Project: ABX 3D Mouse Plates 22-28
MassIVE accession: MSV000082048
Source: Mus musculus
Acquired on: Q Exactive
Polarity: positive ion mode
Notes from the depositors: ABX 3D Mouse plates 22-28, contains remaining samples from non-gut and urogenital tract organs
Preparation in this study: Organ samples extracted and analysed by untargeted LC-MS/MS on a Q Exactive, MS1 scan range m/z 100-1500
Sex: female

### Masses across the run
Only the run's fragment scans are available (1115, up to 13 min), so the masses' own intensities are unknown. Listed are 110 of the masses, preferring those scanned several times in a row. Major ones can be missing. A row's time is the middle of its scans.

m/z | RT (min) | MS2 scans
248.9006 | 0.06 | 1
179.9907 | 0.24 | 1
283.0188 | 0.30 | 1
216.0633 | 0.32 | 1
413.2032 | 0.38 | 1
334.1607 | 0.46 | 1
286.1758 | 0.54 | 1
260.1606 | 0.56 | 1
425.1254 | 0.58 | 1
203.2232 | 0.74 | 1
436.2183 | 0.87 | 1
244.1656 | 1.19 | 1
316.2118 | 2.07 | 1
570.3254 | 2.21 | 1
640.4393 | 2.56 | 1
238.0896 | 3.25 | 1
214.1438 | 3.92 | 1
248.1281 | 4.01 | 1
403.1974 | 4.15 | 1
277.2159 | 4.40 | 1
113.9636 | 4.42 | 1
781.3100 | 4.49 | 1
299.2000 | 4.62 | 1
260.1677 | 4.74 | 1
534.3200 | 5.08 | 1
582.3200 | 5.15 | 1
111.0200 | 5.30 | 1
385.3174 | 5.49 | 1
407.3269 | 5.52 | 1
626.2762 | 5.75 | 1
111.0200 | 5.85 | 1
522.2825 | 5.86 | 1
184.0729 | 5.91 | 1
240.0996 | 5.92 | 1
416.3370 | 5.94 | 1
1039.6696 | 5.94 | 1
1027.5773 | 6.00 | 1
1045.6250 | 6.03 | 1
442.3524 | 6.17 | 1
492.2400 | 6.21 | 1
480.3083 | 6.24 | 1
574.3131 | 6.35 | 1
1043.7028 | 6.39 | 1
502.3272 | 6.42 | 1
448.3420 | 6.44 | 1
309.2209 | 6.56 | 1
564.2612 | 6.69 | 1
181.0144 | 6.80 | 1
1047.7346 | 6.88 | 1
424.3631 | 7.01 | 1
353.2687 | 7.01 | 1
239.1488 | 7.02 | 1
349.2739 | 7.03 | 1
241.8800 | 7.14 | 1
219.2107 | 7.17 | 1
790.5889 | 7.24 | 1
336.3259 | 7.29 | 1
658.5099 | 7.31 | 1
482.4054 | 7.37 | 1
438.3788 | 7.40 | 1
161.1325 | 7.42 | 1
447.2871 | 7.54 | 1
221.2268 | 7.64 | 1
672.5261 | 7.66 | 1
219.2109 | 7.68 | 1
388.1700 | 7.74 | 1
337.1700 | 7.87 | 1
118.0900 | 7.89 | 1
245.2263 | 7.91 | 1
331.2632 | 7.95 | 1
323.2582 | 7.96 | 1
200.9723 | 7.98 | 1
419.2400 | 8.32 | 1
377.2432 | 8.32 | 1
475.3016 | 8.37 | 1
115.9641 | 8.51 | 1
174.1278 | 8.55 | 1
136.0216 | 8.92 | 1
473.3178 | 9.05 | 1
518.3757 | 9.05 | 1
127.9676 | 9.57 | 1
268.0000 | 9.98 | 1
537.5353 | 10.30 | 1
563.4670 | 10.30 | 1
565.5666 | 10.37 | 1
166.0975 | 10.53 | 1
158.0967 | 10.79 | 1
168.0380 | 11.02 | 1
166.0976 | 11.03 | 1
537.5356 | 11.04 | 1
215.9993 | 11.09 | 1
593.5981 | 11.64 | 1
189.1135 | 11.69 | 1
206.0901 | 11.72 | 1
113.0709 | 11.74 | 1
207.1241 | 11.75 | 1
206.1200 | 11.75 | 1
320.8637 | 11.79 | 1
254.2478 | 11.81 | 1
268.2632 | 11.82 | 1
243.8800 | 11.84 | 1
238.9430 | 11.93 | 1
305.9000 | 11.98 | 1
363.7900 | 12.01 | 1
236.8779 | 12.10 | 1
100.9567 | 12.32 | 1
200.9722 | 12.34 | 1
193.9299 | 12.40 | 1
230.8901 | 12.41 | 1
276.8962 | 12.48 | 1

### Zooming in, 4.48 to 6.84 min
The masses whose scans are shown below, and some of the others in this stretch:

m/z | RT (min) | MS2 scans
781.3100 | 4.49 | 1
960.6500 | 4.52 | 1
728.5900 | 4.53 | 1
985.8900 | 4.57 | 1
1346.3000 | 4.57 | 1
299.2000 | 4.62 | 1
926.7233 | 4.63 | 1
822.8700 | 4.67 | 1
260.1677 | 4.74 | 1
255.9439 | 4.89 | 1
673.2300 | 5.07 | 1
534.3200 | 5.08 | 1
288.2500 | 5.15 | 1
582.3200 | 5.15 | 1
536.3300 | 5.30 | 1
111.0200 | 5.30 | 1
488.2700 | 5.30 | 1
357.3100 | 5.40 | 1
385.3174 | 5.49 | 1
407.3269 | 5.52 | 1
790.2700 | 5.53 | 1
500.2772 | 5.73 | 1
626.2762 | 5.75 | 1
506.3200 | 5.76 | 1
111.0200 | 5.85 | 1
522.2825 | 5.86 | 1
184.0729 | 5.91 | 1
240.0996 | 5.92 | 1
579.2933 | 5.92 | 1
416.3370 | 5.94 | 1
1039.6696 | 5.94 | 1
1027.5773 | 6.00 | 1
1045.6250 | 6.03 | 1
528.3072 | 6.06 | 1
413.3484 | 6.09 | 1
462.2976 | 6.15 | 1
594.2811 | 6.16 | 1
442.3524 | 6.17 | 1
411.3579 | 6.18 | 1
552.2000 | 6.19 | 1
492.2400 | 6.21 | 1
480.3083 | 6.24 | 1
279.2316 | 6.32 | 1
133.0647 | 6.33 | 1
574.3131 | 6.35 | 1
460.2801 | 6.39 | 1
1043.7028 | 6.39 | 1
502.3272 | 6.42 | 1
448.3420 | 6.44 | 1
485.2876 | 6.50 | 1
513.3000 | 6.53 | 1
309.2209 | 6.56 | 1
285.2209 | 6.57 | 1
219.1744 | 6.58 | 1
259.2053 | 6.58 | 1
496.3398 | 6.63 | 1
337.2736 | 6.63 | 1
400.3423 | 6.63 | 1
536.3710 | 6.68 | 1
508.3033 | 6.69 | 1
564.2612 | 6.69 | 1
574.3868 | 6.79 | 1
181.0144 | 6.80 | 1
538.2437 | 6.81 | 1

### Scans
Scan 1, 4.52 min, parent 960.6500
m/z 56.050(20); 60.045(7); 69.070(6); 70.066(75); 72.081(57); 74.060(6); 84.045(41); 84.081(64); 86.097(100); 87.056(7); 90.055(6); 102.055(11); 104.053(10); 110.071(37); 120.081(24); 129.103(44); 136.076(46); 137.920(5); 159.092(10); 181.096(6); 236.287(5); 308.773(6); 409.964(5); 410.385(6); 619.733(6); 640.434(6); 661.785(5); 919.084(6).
Small ions: 159.092 C10H11N2+, 136.076 C8H10NO+, 129.103 C6H13N2O+, 120.081 C8H10N+, 110.071 C5H8N3+, 102.055 C4H8NO2+, 90.055 C3H8NO2+, 87.056 C3H7N2O+, 86.097 C5H12N+, 84.081 C5H10N+, 84.045 C4H6NO+, 74.060 C3H8NO+, 72.081 C4H10N+, 70.066 C4H8N+, 69.070 C5H9+, 60.045 C2H6NO+, 56.050 C3H6N+. Commonly read as 136.076 (tyrosine immonium), 120.081 (phenylalanine immonium), 110.071 (histidine immonium), though other structures fit. Formula: undetermined. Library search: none.

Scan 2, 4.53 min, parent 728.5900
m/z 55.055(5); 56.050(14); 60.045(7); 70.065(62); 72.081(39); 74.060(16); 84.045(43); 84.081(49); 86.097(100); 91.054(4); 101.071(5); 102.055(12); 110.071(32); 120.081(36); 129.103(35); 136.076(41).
Small ions: 136.076 C8H10NO+, 129.103 C6H13N2O+, 120.081 C8H10N+, 110.071 C5H8N3+, 102.055 C4H8NO2+, 86.097 C5H12N+, 84.081 C5H10N+, 84.045 C4H6NO+, 74.060 C3H8NO+, 72.081 C4H10N+, 70.065 C4H8N+, 60.045 C2H6NO+, 56.050 C3H6N+, 55.055 C4H7+. Commonly read as 136.076 (tyrosine immonium), 120.081 (phenylalanine immonium), 110.071 (histidine immonium), though other structures fit. Tentative formulas, best first: C39H78N5O7+, score 0.08. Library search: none.

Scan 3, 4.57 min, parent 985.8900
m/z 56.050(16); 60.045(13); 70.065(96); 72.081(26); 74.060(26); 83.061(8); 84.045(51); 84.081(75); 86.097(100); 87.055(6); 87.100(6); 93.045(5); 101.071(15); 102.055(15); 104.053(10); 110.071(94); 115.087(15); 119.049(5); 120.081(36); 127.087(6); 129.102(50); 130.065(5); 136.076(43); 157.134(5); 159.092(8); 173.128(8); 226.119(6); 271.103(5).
Small ions: 173.128 C8H17N2O2+, 159.092 C10H11N2+, 157.134 C8H17N2O+, 136.076 C8H10NO+, 130.065 C9H8N+, 129.102 C6H13N2O+, 127.087 C6H11N2O+, 120.081 C8H10N+, 115.087 C5H11N2O+, 110.071 C5H8N3+, 102.055 C4H8NO2+, 101.071 C4H9N2O+, 93.045 C5H5N2+, 87.055 C3H7N2O+, 86.097 C5H12N+, 84.081 C5H10N+, 84.045 C4H6NO+, 83.061 C4H7N2+, 74.060 C3H8NO+, 72.081 C4H10N+, 70.065 C4H8N+, 60.045 C2H6NO+, 56.050 C3H6N+. Commonly read as 136.076 (tyrosine immonium), 120.081 (phenylalanine immonium), 110.071 (histidine immonium), though other structures fit. Formula: undetermined. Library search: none.

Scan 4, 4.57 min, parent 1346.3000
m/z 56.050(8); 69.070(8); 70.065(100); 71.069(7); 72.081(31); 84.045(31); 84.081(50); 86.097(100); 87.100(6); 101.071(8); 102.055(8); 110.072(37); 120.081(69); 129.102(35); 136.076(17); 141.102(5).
Small ions: 141.102 C7H13N2O+, 136.076 C8H10NO+, 129.102 C6H13N2O+, 120.081 C8H10N+, 110.072 C5H8N3+, 102.055 C4H8NO2+, 101.071 C4H9N2O+, 86.097 C5H12N+, 84.081 C5H10N+, 84.045 C4H6NO+, 72.081 C4H10N+, 70.065 C4H8N+, 69.070 C5H9+, 56.050 C3H6N+. Commonly read as 136.076 (tyrosine immonium), 120.081 (phenylalanine immonium), 110.072 (histidine immonium), though other structures fit. Formula: undetermined. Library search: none.

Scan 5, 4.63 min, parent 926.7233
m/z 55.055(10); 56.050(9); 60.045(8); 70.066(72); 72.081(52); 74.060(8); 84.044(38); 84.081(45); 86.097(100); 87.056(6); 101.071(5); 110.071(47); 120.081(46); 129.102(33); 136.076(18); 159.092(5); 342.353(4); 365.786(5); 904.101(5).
Small ions: 159.092 C10H11N2+, 136.076 C8H10NO+, 129.102 C6H13N2O+, 120.081 C8H10N+, 110.071 C5H8N3+, 101.071 C4H9N2O+, 87.056 C3H7N2O+, 86.097 C5H12N+, 84.081 C5H10N+, 84.044 C4H6NO+, 74.060 C3H8NO+, 72.081 C4H10N+, 70.066 C4H8N+, 60.045 C2H6NO+, 56.050 C3H6N+, 55.055 C4H7+. Commonly read as 136.076 (tyrosine immonium), 120.081 (phenylalanine immonium), 110.071 (histidine immonium), though other structures fit. Formula: undetermined. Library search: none.

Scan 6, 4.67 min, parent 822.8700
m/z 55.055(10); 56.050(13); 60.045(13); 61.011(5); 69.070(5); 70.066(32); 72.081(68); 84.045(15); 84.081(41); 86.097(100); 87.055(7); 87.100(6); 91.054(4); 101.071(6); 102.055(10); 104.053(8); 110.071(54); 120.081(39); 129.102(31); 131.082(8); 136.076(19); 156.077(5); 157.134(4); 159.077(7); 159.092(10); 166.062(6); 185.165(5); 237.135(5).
Small ions: 159.092 C10H11N2+, 159.077 C6H11N2O3+, 136.076 C8H10NO+, 131.082 C5H11N2O2+, 129.102 C6H13N2O+, 120.081 C8H10N+, 110.071 C5H8N3+, 102.055 C4H8NO2+, 101.071 C4H9N2O+, 87.055 C3H7N2O+, 86.097 C5H12N+, 84.081 C5H10N+, 84.045 C4H6NO+, 72.081 C4H10N+, 70.066 C4H8N+, 69.070 C5H9+, 60.045 C2H6NO+, 56.050 C3H6N+, 55.055 C4H7+. Commonly read as 136.076 (tyrosine immonium), 120.081 (phenylalanine immonium), 110.071 (histidine immonium), though other structures fit. Formula: undetermined. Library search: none.

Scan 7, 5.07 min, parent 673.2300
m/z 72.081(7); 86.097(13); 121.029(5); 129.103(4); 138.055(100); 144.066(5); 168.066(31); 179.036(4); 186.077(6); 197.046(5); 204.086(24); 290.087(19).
Level 3: related to the [M+H-H2O]+ ion of 6'-SLN, CC(=O)NC1C(O)OC(CO)C(OC2OC(COC3(C(=O)O)CC(O)C(NC(C)=O)C(C(O)C(O)CO)O3)C(O)C(O)C2O)C1O, with +O (+15.9949 Da). Ion formula C25H41N2O19+. Reads as an extra oxygen (hydroxylated or oxidized form). The link is tentative.
Peak formulas, by exact mass:
  121.029 C7H5O2+
  138.055 C7H8NO2+
  144.066 C6H10NO3+
  168.066 C8H10NO3+
  186.077 C8H12NO4+
  197.046 C9H9O5+
  204.086 C8H14NO5+
  290.087 C11H16NO8+

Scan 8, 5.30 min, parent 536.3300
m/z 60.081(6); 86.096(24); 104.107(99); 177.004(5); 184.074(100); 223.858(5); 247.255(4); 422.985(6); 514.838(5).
Small ions: 104.107 C5H14NO+, 86.096 C5H12N+, 60.081 C3H10N+. Commonly read as 104.107 (choline), though other structures fit. Formula: undetermined. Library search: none.

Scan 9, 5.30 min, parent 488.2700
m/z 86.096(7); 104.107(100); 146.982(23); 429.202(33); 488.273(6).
Small ions: 104.107 C5H14NO+, 86.096 C5H12N+. Commonly read as 104.107 (choline), though other structures fit. Formula: undetermined. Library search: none.

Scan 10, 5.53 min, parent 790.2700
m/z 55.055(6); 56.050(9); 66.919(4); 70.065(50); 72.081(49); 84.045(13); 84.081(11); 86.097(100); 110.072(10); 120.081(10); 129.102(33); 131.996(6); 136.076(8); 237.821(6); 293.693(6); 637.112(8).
Small ions: 136.076 C8H10NO+, 129.102 C6H13N2O+, 120.081 C8H10N+, 110.072 C5H8N3+, 86.097 C5H12N+, 84.081 C5H10N+, 84.045 C4H6NO+, 72.081 C4H10N+, 70.065 C4H8N+, 55.055 C4H7+. Commonly read as 86.097 (leucine or isoleucine immonium), 70.065 (proline immonium), though other structures fit. Formula: undetermined. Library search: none.

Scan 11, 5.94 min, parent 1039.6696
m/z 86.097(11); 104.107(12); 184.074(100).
Best ion formula, uncertain: C52H101N2O14P2+. Class: Glycerophospholipids.
Peak formulas, by exact mass:
  86.097 C5H12N+
  104.107 C5H14NO+
  184.074 C5H15NO4P+

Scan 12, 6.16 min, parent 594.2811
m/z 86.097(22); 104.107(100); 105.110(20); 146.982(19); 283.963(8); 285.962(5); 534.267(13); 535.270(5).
Small ions: 104.107 C5H14NO+, 86.097 C5H12N+. Commonly read as 104.107 (choline), 86.097 (leucine or isoleucine immonium), though other structures fit. Formula: undetermined. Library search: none.

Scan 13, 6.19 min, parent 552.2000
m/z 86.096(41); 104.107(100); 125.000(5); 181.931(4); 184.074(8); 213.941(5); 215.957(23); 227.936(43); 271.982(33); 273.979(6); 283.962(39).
Small ions: 104.107 C5H14NO+, 86.096 C5H12N+. Commonly read as 104.107 (choline), though other structures fit. Formula: undetermined. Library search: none.

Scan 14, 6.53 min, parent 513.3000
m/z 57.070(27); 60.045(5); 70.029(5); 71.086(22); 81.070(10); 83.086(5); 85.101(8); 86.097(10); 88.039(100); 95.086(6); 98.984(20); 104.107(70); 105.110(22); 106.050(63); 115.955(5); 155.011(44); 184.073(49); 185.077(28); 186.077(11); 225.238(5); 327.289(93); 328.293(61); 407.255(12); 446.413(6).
Small ions: 106.050 C3H8NO3+, 104.107 C5H14NO+, 95.086 C7H11+, 88.039 C3H6NO2+, 86.097 C5H12N+, 85.101 C6H13+, 83.086 C6H11+, 81.070 C6H9+, 71.086 C5H11+, 60.045 C2H6NO+, 57.070 C4H9+. Commonly read as 104.107 (choline), though other structures fit. Formula: undetermined. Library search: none.

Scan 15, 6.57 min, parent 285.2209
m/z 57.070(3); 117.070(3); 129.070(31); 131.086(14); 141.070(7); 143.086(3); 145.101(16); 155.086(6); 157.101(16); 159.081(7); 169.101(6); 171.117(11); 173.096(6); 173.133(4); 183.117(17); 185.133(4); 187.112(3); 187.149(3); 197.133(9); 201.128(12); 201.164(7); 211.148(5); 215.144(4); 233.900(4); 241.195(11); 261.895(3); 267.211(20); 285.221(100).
Composition C20H29O+; not identified further.
Peak formulas, by exact mass:
  57.070 C4H9+
  117.070 C9H9+
  129.070 C10H9+
  131.086 C10H11+
  141.070 C11H9+
  143.086 C11H11+
  145.101 C11H13+
  155.086 C12H11+
  157.101 C12H13+
  159.081 C11H11O+
  169.101 C13H13+
  171.117 C13H15+
  173.096 C12H13O+
  173.133 C13H17+
  183.117 C14H15+
  185.133 C14H17+
  187.112 C13H15O+
  187.149 C14H19+
  197.133 C15H17+
  201.128 C14H17O+
  201.164 C15H21+
  211.148 C16H19+
  241.195 C18H25+
  267.211 C20H27+
  285.221 precursor

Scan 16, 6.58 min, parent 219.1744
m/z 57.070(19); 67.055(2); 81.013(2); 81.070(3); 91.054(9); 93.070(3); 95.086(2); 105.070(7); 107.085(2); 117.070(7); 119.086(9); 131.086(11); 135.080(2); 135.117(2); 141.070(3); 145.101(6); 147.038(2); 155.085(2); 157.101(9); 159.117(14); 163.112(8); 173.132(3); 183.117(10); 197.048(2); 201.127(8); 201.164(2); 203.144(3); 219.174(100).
Likely formula C15H22O ([M+H]+, ion C15H23O+).
Ranked candidates for C15H22O [M+H]+:
  3,5-Di-tert-butylbenzaldehyde, CC(C)(C)c1cc(C=O)cc(C(C)(C)C)c1 15%
  not listed 85%
Peak formulas, by exact mass:
  57.070 C4H9+
  67.055 C5H7+
  81.070 C6H9+
  91.054 C7H7+
  93.070 C7H9+
  95.086 C7H11+
  105.070 C8H9+
  107.085 C8H11+
  117.070 C9H9+
  119.086 C9H11+
  131.086 C10H11+
  135.080 C9H11O+
  135.117 C10H15+
  145.101 C11H13+
  157.101 C12H13+
  159.117 C12H15+
  163.112 C11H15O+
  173.132 C13H17+
  201.164 C15H21+
  203.144 C14H19O+
  219.174 precursor

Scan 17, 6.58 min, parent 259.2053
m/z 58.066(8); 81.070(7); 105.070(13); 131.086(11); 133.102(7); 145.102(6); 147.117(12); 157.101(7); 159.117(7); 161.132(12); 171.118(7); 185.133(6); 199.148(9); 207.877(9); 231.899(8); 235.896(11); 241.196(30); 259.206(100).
Composition C18H27O+; not identified further.
Peak formulas, by exact mass:
  81.070 C6H9+
  105.070 C8H9+
  131.086 C10H11+
  133.102 C10H13+
  145.102 C11H13+
  147.117 C11H15+
  157.101 C12H13+
  159.117 C12H15+
  161.132 C12H17+
  171.118 C13H15+
  185.133 C14H17+
  199.148 C15H19+
  241.196 C18H25+
  259.206 precursor

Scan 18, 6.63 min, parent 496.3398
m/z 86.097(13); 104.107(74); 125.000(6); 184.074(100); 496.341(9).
lysophosphatidylcholine; LPC 16:0; C24H50NO7P; [M+H]+. The spectrum gives chain length, not branching or attachment site.
Peak formulas, by exact mass:
  86.097 C5H12N+
  104.107 C5H14NO+
  125.000 C2H6O4P+
  184.074 C5H15NO4P+
  496.341 precursor

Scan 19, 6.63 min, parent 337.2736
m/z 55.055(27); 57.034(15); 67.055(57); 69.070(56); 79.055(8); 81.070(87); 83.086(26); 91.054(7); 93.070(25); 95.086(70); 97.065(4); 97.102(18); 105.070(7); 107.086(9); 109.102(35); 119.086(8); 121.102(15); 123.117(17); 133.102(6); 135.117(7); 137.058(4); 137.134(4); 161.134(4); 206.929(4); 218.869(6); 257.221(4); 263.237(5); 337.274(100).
Composition C21H37O3+; not identified further.
Peak formulas, by exact mass:
  55.055 C4H7+
  57.034 C3H5O+
  67.055 C5H7+
  69.070 C5H9+
  79.055 C6H7+
  81.070 C6H9+
  83.086 C6H11+
  91.054 C7H7+
  93.070 C7H9+
  95.086 C7H11+
  97.065 C6H9O+
  97.102 C7H13+
  105.070 C8H9+
  107.086 C8H11+
  109.102 C8H13+
  119.086 C9H11+
  121.102 C9H13+
  123.117 C9H15+
  133.102 C10H13+
  135.117 C10H15+
  137.134 C10H17+
  263.237 C18H31O+
  337.274 precursor

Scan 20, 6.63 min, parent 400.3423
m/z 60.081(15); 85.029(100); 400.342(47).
Composition C23H46NO4+; not identified further.
Peak formulas, by exact mass:
  60.081 C3H10N+
  85.029 C4H5O2+
  400.342 precursor

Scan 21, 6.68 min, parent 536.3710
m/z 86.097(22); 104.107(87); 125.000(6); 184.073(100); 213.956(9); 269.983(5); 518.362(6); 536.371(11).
Level 3: LPC 19:1 | C27H54NO7P | [M+H]+. Double-bond position and branching are not determined.
Peak formulas, by exact mass:
  86.097 C5H12N+
  104.107 C5H14NO+
  125.000 C2H6O4P+
  184.073 C5H15NO4P+
  518.362 C27H53NO6P+
  536.371 precursor

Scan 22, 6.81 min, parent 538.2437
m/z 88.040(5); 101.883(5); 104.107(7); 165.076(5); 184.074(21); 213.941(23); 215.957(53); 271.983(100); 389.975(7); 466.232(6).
Small ions: 165.076 C6H13O5+, 104.107 C5H14NO+. Tentative formulas, best first: C25H41NNaO8S+, score 0.08. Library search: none.

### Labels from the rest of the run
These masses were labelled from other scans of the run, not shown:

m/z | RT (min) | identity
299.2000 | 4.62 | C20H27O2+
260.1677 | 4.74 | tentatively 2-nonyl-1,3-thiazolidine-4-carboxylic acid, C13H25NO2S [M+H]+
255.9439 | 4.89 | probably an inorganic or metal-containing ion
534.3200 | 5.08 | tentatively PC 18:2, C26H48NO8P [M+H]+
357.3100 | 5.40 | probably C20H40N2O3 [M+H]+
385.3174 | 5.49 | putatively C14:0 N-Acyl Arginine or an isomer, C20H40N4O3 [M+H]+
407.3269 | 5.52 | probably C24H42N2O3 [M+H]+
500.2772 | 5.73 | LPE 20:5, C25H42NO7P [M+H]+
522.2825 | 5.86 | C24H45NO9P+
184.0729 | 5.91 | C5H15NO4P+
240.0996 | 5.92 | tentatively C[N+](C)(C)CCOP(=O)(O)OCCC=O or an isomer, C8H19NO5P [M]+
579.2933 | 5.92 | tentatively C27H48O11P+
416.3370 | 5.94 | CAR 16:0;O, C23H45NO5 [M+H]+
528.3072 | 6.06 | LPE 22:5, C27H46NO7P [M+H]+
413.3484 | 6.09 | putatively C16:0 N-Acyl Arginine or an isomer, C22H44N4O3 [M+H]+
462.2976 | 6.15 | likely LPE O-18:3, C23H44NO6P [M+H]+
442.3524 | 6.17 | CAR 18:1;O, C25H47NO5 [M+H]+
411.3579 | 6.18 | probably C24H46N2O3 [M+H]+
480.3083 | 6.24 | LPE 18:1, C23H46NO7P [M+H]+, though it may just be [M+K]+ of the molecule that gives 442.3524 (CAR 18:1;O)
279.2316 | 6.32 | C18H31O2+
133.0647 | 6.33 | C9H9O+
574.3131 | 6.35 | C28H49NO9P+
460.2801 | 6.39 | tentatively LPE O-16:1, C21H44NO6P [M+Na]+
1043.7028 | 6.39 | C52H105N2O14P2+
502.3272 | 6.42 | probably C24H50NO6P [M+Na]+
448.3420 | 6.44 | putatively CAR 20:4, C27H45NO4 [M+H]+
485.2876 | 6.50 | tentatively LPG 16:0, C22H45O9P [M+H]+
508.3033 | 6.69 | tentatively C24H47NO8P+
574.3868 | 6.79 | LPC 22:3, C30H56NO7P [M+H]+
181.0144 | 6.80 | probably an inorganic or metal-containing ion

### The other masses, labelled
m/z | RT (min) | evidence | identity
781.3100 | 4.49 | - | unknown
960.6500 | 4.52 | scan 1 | unknown
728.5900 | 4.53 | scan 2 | unknown
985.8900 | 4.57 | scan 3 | unknown
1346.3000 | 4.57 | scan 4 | unknown
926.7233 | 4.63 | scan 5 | unknown
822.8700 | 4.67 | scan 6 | unknown
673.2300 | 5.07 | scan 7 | C25H41N2O19+
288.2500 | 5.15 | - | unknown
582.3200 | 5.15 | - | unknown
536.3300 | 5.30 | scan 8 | unknown
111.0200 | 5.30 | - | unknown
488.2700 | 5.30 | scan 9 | unknown
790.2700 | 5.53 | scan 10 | unknown
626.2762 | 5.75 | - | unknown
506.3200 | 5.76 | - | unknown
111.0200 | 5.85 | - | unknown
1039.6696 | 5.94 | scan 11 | tentatively C52H101N2O14P2+
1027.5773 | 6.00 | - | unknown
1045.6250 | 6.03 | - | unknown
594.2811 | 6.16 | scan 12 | unknown
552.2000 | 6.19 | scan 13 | unknown
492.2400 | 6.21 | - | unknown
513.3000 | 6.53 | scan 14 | unknown
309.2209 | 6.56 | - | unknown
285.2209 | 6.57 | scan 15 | C20H29O+
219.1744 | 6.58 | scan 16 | probably C15H22O [M+H]+
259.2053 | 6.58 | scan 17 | C18H27O+
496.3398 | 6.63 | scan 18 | LPC 16:0, C24H50NO7P [M+H]+
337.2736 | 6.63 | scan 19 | C21H37O3+
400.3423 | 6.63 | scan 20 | C23H46NO4+
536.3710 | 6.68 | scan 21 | LPC 19:1, C27H54NO7P [M+H]+
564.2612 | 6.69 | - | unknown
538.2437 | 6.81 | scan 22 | unknown